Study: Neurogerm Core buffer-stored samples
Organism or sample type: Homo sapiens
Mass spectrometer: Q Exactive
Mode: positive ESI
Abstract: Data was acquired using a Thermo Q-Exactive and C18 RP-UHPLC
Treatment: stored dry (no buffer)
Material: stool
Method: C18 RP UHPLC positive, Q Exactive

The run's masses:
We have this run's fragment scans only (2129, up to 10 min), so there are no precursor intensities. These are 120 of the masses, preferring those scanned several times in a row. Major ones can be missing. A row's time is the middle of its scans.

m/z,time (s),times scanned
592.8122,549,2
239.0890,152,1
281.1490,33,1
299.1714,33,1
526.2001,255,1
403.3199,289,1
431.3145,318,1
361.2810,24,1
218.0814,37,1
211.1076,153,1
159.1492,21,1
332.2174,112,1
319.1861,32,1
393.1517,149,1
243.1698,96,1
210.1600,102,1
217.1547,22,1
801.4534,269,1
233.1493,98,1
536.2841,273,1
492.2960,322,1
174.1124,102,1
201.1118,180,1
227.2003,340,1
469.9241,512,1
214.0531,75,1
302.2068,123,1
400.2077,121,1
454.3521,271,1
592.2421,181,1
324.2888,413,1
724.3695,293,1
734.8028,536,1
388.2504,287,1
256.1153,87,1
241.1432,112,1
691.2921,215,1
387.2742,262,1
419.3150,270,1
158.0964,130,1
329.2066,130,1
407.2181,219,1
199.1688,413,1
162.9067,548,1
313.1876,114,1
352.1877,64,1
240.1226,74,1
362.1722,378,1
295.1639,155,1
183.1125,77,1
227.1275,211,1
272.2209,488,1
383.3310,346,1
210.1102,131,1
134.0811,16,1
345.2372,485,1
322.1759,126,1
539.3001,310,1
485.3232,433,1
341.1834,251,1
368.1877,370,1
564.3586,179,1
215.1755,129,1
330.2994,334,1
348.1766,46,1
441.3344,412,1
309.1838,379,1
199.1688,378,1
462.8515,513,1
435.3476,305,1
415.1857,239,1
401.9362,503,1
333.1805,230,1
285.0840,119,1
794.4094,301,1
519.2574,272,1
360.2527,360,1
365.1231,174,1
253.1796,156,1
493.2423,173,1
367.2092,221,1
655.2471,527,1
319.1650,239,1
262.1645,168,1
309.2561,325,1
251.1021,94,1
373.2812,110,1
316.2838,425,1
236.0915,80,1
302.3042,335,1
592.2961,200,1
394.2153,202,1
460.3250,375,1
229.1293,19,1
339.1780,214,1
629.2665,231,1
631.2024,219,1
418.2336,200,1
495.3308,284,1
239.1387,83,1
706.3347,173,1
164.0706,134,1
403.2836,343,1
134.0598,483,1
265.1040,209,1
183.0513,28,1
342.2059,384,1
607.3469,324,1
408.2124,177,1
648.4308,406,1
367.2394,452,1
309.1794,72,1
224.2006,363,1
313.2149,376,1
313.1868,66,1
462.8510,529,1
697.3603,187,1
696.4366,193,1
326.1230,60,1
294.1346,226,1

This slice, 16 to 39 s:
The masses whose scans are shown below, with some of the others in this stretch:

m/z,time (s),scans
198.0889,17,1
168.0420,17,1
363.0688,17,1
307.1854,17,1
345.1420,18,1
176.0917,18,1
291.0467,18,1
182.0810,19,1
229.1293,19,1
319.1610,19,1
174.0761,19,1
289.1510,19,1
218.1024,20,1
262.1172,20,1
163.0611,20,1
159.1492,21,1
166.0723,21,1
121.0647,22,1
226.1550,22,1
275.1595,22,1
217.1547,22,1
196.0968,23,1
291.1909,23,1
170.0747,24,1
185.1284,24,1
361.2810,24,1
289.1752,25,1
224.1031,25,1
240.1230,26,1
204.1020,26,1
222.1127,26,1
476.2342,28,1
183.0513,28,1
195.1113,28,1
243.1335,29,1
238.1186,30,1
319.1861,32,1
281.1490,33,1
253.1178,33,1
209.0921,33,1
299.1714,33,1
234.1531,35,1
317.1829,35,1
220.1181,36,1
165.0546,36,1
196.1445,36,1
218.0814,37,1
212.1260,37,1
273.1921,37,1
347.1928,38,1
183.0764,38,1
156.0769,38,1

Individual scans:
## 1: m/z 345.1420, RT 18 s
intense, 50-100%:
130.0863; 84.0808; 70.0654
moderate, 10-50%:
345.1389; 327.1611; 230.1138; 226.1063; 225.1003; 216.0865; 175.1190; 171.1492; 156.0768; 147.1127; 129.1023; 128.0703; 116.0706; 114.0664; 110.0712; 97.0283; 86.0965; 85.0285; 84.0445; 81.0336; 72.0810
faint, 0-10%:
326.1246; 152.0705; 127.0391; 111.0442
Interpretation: C13H26KN2O6+; most likely C13H26N2O6 as [M+K]+. No structure assigned. Another ion of the same compound would help confirm this.
Annotated peaks: 345.1389 C13H26KN2O6+ (precursor); 225.1003 C9H18KN2O2+; 216.0865 C9H14NO5+; 171.1492 C9H19N2O+; 152.0705 C8H10NO2+; 147.1127 C6H15N2O2+; 130.0863 C6H12NO2+; 129.1023 C6H13N2O+; 128.0703 C6H10NO2+; 127.0391 C6H7O3+; 116.0706 C5H10NO2+; 111.0442 C6H7O2+; 97.0283 C5H5O2+; 86.0965 C5H12N+; 85.0285 C4H5O2+; 84.0808 C5H10N+; 84.0445 C4H6NO+; 81.0336 C5H5O+; 72.0810 C4H10N+; 70.0654 C4H8N+

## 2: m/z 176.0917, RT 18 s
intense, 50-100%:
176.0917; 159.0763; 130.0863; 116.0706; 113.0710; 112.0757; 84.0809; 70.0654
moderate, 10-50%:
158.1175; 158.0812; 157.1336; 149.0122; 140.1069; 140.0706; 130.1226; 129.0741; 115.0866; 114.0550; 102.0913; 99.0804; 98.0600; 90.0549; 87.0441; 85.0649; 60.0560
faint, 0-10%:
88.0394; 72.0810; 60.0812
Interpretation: C7H14NO4+; most likely C7H13NO4 as [M+H]+. No structure assigned.
Ranked candidates for C7H13NO4 [M+H]+: CC(CC(=O)O)NC(C)C(=O)O 24%; Spermidic acid, O=C(O)CCCNCCC(=O)O 11%; something else 65%
Annotated peaks: 176.0917 C7H14NO4+ (precursor); 158.0812 C7H12NO3+; 140.0706 C7H10NO2+; 130.0863 C6H12NO2+; 116.0706 C5H10NO2+; 114.0550 C5H8NO2+; 112.0757 C6H10NO+; 102.0913 C5H12NO+; 99.0804 C6H11O+; 98.0600 C5H8NO+; 90.0549 C3H8NO2+; 88.0394 C3H6NO2+; 87.0441 C4H7O2+; 85.0649 C5H9O+; 84.0809 C5H10N+; 72.0810 C4H10N+; 70.0654 C4H8N+; 60.0812 C3H10N+

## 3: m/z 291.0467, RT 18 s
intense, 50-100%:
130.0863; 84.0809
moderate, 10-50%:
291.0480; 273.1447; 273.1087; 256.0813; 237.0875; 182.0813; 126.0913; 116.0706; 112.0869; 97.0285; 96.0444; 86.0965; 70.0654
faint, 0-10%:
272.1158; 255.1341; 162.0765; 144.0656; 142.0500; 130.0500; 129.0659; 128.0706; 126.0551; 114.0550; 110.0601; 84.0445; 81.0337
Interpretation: Fragments with one fitting formula: 130.0500 C5H8NO3+, 129.0659 C5H9N2O2+, 97.0285 C5H5O2+, 86.0965 C5H12N+, 84.0809 C5H10N+, 84.0445 C4H6NO+, 81.0337 C5H5O+, 70.0654 C4H8N+. Formula candidates: C10H15N2O4S2+, score 0.17.

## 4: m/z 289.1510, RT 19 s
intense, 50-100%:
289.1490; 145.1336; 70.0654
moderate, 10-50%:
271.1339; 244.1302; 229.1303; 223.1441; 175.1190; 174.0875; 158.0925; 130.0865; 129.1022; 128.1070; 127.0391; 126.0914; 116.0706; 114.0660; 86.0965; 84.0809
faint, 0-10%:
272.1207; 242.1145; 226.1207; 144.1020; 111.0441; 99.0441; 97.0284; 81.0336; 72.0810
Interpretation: Ion formula probably C11H21N4O5+. The call may need more than this one scan.
Annotated peaks: 289.1490 C11H21N4O5+ (precursor); 244.1302 C10H18N3O4+; 242.1145 C10H16N3O4+; 229.1303 C9H17N4O3+; 175.1190 C6H15N4O2+; 174.0875 C6H12N3O3+; 158.0925 C6H12N3O2+; 145.1336 C7H17N2O+; 144.1020 C7H14NO2+; 130.0865 C6H12NO2+; 129.1022 C6H13N2O+; 128.1070 C7H14NO+; 127.0391 C6H7O3+; 126.0914 C7H12NO+; 116.0706 C5H10NO2+; 114.0660 C4H8N3O+; 111.0441 C6H7O2+; 99.0441 C5H7O2+; 97.0284 C5H5O2+; 86.0965 C5H12N+; 84.0809 C5H10N+; 81.0336 C5H5O+; 72.0810 C4H10N+; 70.0654 C4H8N+

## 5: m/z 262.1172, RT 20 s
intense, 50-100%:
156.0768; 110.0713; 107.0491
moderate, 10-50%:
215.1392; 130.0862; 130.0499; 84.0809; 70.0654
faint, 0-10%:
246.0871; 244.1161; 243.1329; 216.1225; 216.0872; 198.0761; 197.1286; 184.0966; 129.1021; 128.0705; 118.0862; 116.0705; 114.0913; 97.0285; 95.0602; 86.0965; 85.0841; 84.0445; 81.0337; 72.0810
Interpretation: Tentatively O=C(O)C(Cc1cnc[nH]1)NCc1ccc(O)cc1 (C13H15N3O3, [M+H]+).
Ranked candidates for C13H15N3O3 [M+H]+: O=C(O)C(Cc1cnc[nH]1)NCc1ccc(O)cc1 53%; O=C(O)C(Cc1cnc[nH]1)NCc1ccccc1O 9%; something else 38%
Annotated peaks: 246.0871 C12H12N3O3+; 184.0966 C9H14NO3+; 156.0768 C6H10N3O2+; 130.0862 C6H12NO2+; 130.0499 C5H8NO3+; 118.0862 C5H12NO2+; 116.0705 C5H10NO2+; 114.0913 C6H12NO+; 110.0713 C5H8N3+; 107.0491 C7H7O+; 86.0965 C5H12N+; 84.0809 C5H10N+; 84.0445 C4H6NO+; 72.0810 C4H10N+; 70.0654 C4H8N+

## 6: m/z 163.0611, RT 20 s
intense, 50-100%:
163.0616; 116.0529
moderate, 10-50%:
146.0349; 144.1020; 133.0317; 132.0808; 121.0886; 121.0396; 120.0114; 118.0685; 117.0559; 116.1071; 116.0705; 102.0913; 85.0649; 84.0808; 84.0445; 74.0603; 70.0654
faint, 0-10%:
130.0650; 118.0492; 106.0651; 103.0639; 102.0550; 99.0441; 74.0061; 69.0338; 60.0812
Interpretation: Ion formula probably C7H7N4O+. The call may need more than this one scan. Some main peaks are unassigned, so the spectrum may be mixed.

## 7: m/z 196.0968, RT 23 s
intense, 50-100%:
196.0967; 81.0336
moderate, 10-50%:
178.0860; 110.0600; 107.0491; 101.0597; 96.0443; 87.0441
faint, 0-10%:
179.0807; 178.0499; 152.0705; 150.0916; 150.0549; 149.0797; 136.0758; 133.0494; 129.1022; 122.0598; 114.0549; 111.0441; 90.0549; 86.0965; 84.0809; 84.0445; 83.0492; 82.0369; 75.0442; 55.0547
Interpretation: Composition C10H14NO3+; not identified further. This scan alone may not settle the call.
Ranked candidates for C10H13NO3 [M+H]+: 5-(4-oxo-1-pyridinyl)pentanoic acid, O=C(O)CCCCn1ccc(=O)cc1 13%; something else 87%
Annotated peaks: 196.0967 C10H14NO3+ (precursor); 178.0860 C10H12NO2+; 150.0916 C9H12NO+; 111.0441 C6H7O2+; 110.0600 C6H8NO+; 107.0491 C7H7O+; 101.0597 C5H9O2+; 96.0443 C5H6NO+; 90.0549 C3H8NO2+; 87.0441 C4H7O2+; 84.0809 C5H10N+; 81.0336 C5H5O+; 55.0547 C4H7+

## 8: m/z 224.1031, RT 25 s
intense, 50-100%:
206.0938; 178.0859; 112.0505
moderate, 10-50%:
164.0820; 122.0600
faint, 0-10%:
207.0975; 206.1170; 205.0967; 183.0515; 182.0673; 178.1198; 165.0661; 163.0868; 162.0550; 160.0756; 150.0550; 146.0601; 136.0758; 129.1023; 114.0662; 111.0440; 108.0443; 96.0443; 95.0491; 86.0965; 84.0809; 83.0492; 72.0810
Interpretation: C10H14N3O3+; most likely C10H13N3O3 as [M+H]+. No structure assigned.

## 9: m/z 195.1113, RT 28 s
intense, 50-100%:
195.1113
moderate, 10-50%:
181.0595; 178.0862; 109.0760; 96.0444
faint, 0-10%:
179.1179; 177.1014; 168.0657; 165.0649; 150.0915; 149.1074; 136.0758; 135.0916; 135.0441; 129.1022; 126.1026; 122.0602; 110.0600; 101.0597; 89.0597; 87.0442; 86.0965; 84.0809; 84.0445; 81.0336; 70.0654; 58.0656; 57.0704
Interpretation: Ion formula probably C10H15N2O2+. The call may need more than this one scan.
Annotated peaks: 195.1113 C10H15N2O2+ (precursor); 178.0862 C10H12NO2+; 177.1014 C10H13N2O+; 165.0649 C8H9N2O2+; 150.0915 C9H12NO+; 149.1074 C9H13N2+; 136.0758 C8H10NO+; 135.0916 C8H11N2+; 135.0441 C8H7O2+; 129.1022 C6H13N2O+; 122.0602 C7H8NO+; 110.0600 C6H8NO+; 109.0760 C6H9N2+; 101.0597 C5H9O2+; 96.0444 C5H6NO+; 87.0442 C4H7O2+; 86.0965 C5H12N+; 84.0809 C5H10N+; 84.0445 C4H6NO+; 81.0336 C5H5O+; 70.0654 C4H8N+; 58.0656 C3H8N+; 57.0704 C4H9+

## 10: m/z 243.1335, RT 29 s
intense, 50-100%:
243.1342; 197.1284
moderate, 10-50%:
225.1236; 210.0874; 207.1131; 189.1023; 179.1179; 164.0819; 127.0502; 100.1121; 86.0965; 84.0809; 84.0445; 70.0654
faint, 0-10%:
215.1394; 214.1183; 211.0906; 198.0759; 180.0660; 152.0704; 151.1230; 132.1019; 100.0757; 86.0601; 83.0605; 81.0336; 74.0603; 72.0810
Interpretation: C11H19N2O4+; most likely C11H18N2O4 as [M+H]+. No structure assigned.
Ranked candidates for C11H18N2O4 [M+H]+: CC(C)CC1NC(=O)C(CCC(=O)O)NC1=O 6%; Pyroglutamylleucine, CC(C)CC(NC(=O)C1CCC(=O)N1)C(=O)O 6%; something else 88%
Annotated peaks: 243.1342 C11H19N2O4+ (precursor); 225.1236 C11H17N2O3+; 215.1394 C10H19N2O3+; 207.1131 C11H15N2O2+; 198.0759 C9H12NO4+; 197.1284 C10H17N2O2+; 189.1023 C11H13N2O+; 180.0660 C9H10NO3+; 179.1179 C10H15N2O+; 152.0704 C8H10NO2+; 151.1230 C9H15N2+; 132.1019 C6H14NO2+; 127.0502 C5H7N2O2+; 100.1121 C6H14N+; 100.0757 C5H10NO+; 86.0965 C5H12N+; 86.0601 C4H8NO+; 84.0809 C5H10N+; 84.0445 C4H6NO+; 83.0605 C4H7N2+; 81.0336 C5H5O+; 74.0603 C3H8NO+; 72.0810 C4H10N+; 70.0654 C4H8N+

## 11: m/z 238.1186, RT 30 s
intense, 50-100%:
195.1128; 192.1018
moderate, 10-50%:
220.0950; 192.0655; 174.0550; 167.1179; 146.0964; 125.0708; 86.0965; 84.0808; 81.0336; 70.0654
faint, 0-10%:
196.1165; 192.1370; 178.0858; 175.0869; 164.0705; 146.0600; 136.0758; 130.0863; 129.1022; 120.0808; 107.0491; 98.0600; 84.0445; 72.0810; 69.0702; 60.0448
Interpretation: Ion formula probably C11H16N3O3+. The call may need more than this one scan.
Annotated peaks: 195.1128 C10H15N2O2+; 192.0655 C10H10NO3+; 178.0858 C10H12NO2+; 175.0869 C10H11N2O+; 174.0550 C10H8NO2+; 167.1179 C9H15N2O+; 164.0705 C9H10NO2+; 146.0964 C10H12N+; 146.0600 C9H8NO+; 136.0758 C8H10NO+; 129.1022 C6H13N2O+; 125.0708 C6H9N2O+; 120.0808 C8H10N+; 107.0491 C7H7O+; 98.0600 C5H8NO+; 86.0965 C5H12N+; 84.0808 C5H10N+; 81.0336 C5H5O+; 72.0810 C4H10N+; 70.0654 C4H8N+; 69.0702 C5H9+

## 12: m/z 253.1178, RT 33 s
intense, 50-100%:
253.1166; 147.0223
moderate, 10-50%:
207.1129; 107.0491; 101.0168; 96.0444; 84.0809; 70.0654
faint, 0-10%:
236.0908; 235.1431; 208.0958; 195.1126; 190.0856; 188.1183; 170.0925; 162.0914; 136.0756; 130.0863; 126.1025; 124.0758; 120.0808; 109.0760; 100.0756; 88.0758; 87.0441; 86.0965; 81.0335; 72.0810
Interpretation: Composition C12H17N2O4+; not identified further.
Ranked candidates for C12H16N2O4 [M+H]+: CC(N)C(=O)NC(Cc1ccc(O)cc1)C(=O)O 6%; NC(CCC(=O)NCc1ccc(O)cc1)C(=O)O 5%; something else 89%
Annotated peaks: 253.1166 C12H17N2O4+ (precursor); 236.0908 C12H14NO4+; 208.0958 C11H14NO3+; 207.1129 C11H15N2O2+; 195.1126 C10H15N2O2+; 190.0856 C11H12NO2+; 162.0914 C10H12NO+; 136.0756 C8H10NO+; 130.0863 C6H12NO2+; 124.0758 C7H10NO+; 120.0808 C8H10N+; 109.0760 C6H9N2+; 107.0491 C7H7O+; 100.0756 C5H10NO+; 96.0444 C5H6NO+; 88.0758 C4H10NO+; 87.0441 C4H7O2+; 86.0965 C5H12N+; 84.0809 C5H10N+; 81.0335 C5H5O+; 72.0810 C4H10N+; 70.0654 C4H8N+

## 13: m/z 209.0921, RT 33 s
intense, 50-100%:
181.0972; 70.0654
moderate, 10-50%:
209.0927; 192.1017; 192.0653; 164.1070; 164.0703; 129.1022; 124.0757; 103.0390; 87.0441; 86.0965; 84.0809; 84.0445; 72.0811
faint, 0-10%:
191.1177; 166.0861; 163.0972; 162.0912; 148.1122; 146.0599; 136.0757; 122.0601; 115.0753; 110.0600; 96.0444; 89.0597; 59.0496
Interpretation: C10H13N2O3+; most likely C10H12N2O3 as [M+H]+. No structure assigned.
Annotated peaks: 209.0927 C10H13N2O3+ (precursor); 192.0653 C10H10NO3+; 181.0972 C9H13N2O2+; 166.0861 C9H12NO2+; 164.0703 C9H10NO2+; 146.0599 C9H8NO+; 136.0757 C8H10NO+; 124.0757 C7H10NO+; 122.0601 C7H8NO+; 115.0753 C6H11O2+; 110.0600 C6H8NO+; 103.0390 C4H7O3+; 96.0444 C5H6NO+; 89.0597 C4H9O2+; 87.0441 C4H7O2+; 84.0809 C5H10N+; 84.0445 C4H6NO+; 72.0811 C4H10N+; 70.0654 C4H8N+; 59.0496 C3H7O+

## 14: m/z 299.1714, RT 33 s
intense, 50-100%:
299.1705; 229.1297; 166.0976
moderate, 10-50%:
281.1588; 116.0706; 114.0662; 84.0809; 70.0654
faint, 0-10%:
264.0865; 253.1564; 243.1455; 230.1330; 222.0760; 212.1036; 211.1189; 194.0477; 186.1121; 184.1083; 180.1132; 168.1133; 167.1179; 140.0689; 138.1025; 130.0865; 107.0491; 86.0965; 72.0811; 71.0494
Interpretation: C13H23N4O4+; most likely C13H22N4O4 as [M+H]+. No structure assigned.
Ranked candidates for C13H22N4O4 [M+H]+: CCCC(=O)NC(CCCN=C1NC(=O)C(C)N1)C(=O)O (in silico) 17%; something else 83%
Annotated peaks: 299.1705 C13H23N4O4+ (precursor); 243.1455 C10H19N4O3+; 229.1297 C9H17N4O3+; 212.1036 C9H14N3O3+; 211.1189 C9H15N4O2+; 186.1121 C9H16NO3+; 184.1083 C8H14N3O2+; 180.1132 C9H14N3O+; 168.1133 C8H14N3O+; 167.1179 C9H15N2O+; 166.0976 C8H12N3O+; 138.1025 C7H12N3+; 130.0865 C6H12NO2+; 116.0706 C5H10NO2+; 114.0662 C4H8N3O+; 107.0491 C7H7O+; 86.0965 C5H12N+; 84.0809 C5H10N+; 72.0811 C4H10N+; 71.0494 C4H7O+; 70.0654 C4H8N+

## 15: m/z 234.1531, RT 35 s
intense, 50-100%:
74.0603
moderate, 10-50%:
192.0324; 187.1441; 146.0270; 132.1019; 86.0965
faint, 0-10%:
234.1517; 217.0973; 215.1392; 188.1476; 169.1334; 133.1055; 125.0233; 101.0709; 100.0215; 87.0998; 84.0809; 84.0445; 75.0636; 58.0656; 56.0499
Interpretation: Tentatively Ile-Thr, CCC(C)C(N)C(=O)NC(C(=O)O)C(C)O or a related isomer (C10H20N2O4, [M+H]+). What was isolated is the M+1 isotope of that ion.

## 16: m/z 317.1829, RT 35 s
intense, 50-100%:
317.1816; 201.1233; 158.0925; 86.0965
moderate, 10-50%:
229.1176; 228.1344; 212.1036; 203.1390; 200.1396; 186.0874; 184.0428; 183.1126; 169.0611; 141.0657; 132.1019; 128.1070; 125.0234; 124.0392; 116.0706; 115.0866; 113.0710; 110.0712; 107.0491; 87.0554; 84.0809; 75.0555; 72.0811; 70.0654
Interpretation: C13H25N4O5+; most likely C13H24N4O5 as [M+H]+. No structure assigned.
Annotated peaks: 317.1816 C13H25N4O5+ (precursor); 229.1176 C10H17N2O4+; 228.1344 C10H18N3O3+; 212.1036 C9H14N3O3+; 203.1390 C9H19N2O3+; 201.1233 C9H17N2O3+; 200.1396 C9H18N3O2+; 186.0874 C7H12N3O3+; 183.1126 C9H15N2O2+; 169.0611 C7H9N2O3+; 158.0925 C6H12N3O2+; 141.0657 C6H9N2O2+; 132.1019 C6H14NO2+; 128.1070 C7H14NO+; 125.0234 C6H5O3+; 124.0392 C6H6NO2+; 116.0706 C5H10NO2+; 115.0866 C5H11N2O+; 113.0710 C5H9N2O+; 110.0712 C5H8N3+; 107.0491 C7H7O+; 87.0554 C3H7N2O+; 86.0965 C5H12N+; 84.0809 C5H10N+; 75.0555 C2H7N2O+; 72.0811 C4H10N+; 70.0654 C4H8N+

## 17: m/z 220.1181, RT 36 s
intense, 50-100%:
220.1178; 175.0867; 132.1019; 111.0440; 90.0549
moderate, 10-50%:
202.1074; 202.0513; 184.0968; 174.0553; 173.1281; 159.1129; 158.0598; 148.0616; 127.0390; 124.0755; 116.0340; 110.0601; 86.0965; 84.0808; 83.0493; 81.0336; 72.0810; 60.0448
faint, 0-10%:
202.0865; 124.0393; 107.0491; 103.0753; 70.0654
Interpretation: [M+H]+ of C9H17NO5, probably pantothenic acid, CC(C)(CO)C(O)C(=O)NCCC(=O)O.
Ranked candidates for C9H17NO5 [M+H]+: pantothenic acid, CC(C)(CO)C(O)C(=O)NCCC(=O)O 80%; something else 20%
Annotated peaks: 220.1178 C9H18NO5+ (precursor); 202.1074 C9H16NO4+; 184.0968 C9H14NO3+; 132.1019 C6H14NO2+; 127.0390 C6H7O3+; 124.0755 C7H10NO+; 124.0393 C6H6NO2+; 116.0340 C4H6NO3+; 111.0440 C6H7O2+; 110.0601 C6H8NO+; 107.0491 C7H7O+; 103.0753 C5H11O2+; 90.0549 C3H8NO2+; 86.0965 C5H12N+; 84.0808 C5H10N+; 83.0493 C5H7O+; 81.0336 C5H5O+; 72.0810 C4H10N+; 70.0654 C4H8N+; 60.0448 C2H6NO+

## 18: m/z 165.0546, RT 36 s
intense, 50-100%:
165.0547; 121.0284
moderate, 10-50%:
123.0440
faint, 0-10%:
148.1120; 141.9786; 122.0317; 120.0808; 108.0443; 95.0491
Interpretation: Neutral losses: C2H2O to 123.0440. Formula candidates: C9H9O3+, score 0.83. Assuming C9H9O3+: peaks explained: 123.0440 C7H7O2+, 121.0284 C7H5O2+.

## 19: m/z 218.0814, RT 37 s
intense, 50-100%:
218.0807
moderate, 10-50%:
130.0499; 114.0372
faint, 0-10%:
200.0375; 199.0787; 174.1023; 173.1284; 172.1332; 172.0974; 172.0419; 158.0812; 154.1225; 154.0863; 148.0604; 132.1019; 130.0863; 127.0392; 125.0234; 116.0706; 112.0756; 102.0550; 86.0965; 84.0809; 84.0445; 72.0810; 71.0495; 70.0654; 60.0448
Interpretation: Fragments with one fitting formula: 154.0863 C8H12NO2+, 125.0234 C6H5O3+, 112.0756 C6H10NO+, 84.0445 C4H6NO+, 71.0495 C4H7O+, 70.0654 C4H8N+, 60.0448 C2H6NO+.

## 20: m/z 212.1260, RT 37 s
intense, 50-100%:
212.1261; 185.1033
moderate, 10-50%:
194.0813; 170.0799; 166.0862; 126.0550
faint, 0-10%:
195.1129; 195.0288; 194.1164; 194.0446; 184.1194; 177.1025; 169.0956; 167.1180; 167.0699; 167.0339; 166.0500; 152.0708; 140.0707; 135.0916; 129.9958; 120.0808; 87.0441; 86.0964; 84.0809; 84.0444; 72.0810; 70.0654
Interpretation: Composition C9H19NNaO3+; not identified further. Another ion of the same compound would help confirm this.

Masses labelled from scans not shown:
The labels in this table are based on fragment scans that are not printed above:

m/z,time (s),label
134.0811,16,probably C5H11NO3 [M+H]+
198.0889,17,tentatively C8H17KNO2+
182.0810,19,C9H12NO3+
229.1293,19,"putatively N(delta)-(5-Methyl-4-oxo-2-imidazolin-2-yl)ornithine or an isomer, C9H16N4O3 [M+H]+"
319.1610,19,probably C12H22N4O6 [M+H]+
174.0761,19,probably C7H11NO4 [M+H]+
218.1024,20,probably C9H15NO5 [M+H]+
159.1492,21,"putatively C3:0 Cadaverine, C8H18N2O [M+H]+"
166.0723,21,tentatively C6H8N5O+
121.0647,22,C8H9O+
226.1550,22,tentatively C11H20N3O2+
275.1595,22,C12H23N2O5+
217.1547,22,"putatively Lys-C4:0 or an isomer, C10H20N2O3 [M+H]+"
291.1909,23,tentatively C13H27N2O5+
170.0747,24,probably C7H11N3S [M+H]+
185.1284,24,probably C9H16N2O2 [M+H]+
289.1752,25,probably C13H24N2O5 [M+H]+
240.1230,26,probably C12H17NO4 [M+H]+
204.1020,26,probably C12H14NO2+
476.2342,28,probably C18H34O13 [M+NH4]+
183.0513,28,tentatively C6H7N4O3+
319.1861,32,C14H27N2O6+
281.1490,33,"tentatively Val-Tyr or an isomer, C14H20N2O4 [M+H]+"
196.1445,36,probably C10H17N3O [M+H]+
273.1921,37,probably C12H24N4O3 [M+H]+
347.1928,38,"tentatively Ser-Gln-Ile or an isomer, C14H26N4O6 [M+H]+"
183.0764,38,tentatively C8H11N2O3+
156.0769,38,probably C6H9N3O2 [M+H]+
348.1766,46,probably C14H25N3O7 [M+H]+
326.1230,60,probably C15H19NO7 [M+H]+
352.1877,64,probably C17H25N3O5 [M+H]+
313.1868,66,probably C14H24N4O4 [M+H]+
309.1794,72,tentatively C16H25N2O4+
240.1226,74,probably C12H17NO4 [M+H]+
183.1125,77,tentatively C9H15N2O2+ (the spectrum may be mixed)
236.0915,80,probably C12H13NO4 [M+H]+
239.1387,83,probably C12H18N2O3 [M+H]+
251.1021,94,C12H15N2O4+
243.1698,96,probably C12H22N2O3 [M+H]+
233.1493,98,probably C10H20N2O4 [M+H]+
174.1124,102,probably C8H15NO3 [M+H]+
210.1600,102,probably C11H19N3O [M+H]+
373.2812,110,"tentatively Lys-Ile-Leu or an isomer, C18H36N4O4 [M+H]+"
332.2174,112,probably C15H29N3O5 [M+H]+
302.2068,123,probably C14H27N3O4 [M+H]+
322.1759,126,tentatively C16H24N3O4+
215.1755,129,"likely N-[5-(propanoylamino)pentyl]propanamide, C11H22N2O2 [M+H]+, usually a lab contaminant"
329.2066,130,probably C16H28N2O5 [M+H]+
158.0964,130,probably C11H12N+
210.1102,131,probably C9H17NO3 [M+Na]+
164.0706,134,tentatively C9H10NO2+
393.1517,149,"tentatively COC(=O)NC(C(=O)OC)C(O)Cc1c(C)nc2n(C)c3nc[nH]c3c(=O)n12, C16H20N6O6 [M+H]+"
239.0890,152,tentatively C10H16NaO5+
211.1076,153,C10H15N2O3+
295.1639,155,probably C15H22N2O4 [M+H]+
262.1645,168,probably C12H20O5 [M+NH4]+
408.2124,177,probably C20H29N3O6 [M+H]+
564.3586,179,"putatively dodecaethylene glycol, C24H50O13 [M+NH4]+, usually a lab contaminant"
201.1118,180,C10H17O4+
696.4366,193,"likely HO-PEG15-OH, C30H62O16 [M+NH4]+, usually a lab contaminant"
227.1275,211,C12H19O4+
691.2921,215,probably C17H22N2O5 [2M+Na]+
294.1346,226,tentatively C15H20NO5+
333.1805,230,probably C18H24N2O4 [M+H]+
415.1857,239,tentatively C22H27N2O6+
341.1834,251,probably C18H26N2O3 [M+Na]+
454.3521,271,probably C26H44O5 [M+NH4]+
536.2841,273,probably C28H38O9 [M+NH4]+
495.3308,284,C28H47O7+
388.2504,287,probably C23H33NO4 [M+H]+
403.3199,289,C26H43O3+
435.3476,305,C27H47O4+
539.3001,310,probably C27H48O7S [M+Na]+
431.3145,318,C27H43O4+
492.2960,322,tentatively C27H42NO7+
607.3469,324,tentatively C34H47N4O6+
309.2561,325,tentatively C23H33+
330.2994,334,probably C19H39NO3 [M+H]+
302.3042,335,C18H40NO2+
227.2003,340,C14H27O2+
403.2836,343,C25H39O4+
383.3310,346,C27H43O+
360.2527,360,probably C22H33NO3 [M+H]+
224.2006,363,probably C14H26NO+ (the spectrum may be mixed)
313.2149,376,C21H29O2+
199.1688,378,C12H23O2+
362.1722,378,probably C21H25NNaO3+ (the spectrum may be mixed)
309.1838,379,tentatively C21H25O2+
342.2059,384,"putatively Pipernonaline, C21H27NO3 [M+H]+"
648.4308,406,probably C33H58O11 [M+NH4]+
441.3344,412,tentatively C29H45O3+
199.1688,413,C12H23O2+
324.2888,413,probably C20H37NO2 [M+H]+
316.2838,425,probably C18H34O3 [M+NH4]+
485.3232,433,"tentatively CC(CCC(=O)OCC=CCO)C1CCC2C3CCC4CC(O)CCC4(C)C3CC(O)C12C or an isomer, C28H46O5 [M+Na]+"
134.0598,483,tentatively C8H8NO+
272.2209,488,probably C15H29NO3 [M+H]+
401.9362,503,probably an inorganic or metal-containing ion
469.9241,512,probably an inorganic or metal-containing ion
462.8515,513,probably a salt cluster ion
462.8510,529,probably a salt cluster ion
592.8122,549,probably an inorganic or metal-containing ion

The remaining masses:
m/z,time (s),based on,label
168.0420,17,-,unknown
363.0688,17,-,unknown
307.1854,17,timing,probably [M+H]+ of the molecule that gives 345.1420 (C13H26N2O6)
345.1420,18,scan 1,probably C13H26N2O6 [M+K]+
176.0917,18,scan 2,probably C7H13NO4 [M+H]+
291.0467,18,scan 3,unknown
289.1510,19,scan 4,tentatively C11H21N4O5+
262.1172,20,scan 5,"tentatively O=C(O)C(Cc1cnc[nH]1)NCc1ccc(O)cc1, C13H15N3O3 [M+H]+"
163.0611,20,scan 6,tentatively C7H7N4O+ (the spectrum may be mixed)
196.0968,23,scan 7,probably C10H14NO3+
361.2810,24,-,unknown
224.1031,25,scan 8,probably C10H13N3O3 [M+H]+
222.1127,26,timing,probably [M+H-H2O]+ of the molecule that gives 240.1230 (C12H17NO4)
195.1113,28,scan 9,tentatively C10H15N2O2+
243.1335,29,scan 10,probably C11H18N2O4 [M+H]+
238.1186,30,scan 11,tentatively C11H16N3O3+
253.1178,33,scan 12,C12H17N2O4+
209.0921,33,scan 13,probably C10H12N2O3 [M+H]+
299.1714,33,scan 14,probably C13H22N4O4 [M+H]+
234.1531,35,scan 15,perhaps an isotope peak of C10H21N2O4+
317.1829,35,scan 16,probably C13H24N4O5 [M+H]+
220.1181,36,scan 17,"likely pantothenic acid, C9H17NO5 [M+H]+"
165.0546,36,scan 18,unknown
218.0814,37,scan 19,unknown
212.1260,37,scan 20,probably C9H19NNaO3+
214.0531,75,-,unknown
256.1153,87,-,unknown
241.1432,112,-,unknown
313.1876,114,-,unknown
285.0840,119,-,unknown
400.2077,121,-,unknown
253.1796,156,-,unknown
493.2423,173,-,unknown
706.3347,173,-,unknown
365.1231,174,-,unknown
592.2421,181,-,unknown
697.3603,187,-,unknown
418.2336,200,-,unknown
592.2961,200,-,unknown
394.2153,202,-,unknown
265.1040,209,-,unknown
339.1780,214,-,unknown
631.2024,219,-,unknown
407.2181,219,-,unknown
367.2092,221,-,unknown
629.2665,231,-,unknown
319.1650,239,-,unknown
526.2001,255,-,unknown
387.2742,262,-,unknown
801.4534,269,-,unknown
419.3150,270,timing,probably [M+H-H2O]+ of the molecule that gives 454.3521 (C26H44O5)
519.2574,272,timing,probably [M+H]+ of the molecule that gives 536.2841 (C28H38O9)
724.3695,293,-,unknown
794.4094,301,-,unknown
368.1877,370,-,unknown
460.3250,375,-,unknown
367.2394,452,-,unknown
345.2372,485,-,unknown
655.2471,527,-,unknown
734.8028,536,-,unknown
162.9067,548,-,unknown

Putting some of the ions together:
- At 18 s, 2 masses probably come from one molecule, C13H26N2O6: 345.1420 [M+K]+ and 307.1854 [M+H]+.
- At 26 s, 2 masses probably come from one molecule, C12H17NO4: 240.1230 [M+H]+ and 222.1127 [M+H-H2O]+.
- At 271 s, 2 masses probably come from one molecule, C26H44O5: 454.3521 [M+NH4]+ and 419.3150 [M+H-H2O]+.
- At 273 s, 2 masses probably come from one molecule, C28H38O9: 536.2841 [M+NH4]+ and 519.2574 [M+H]+.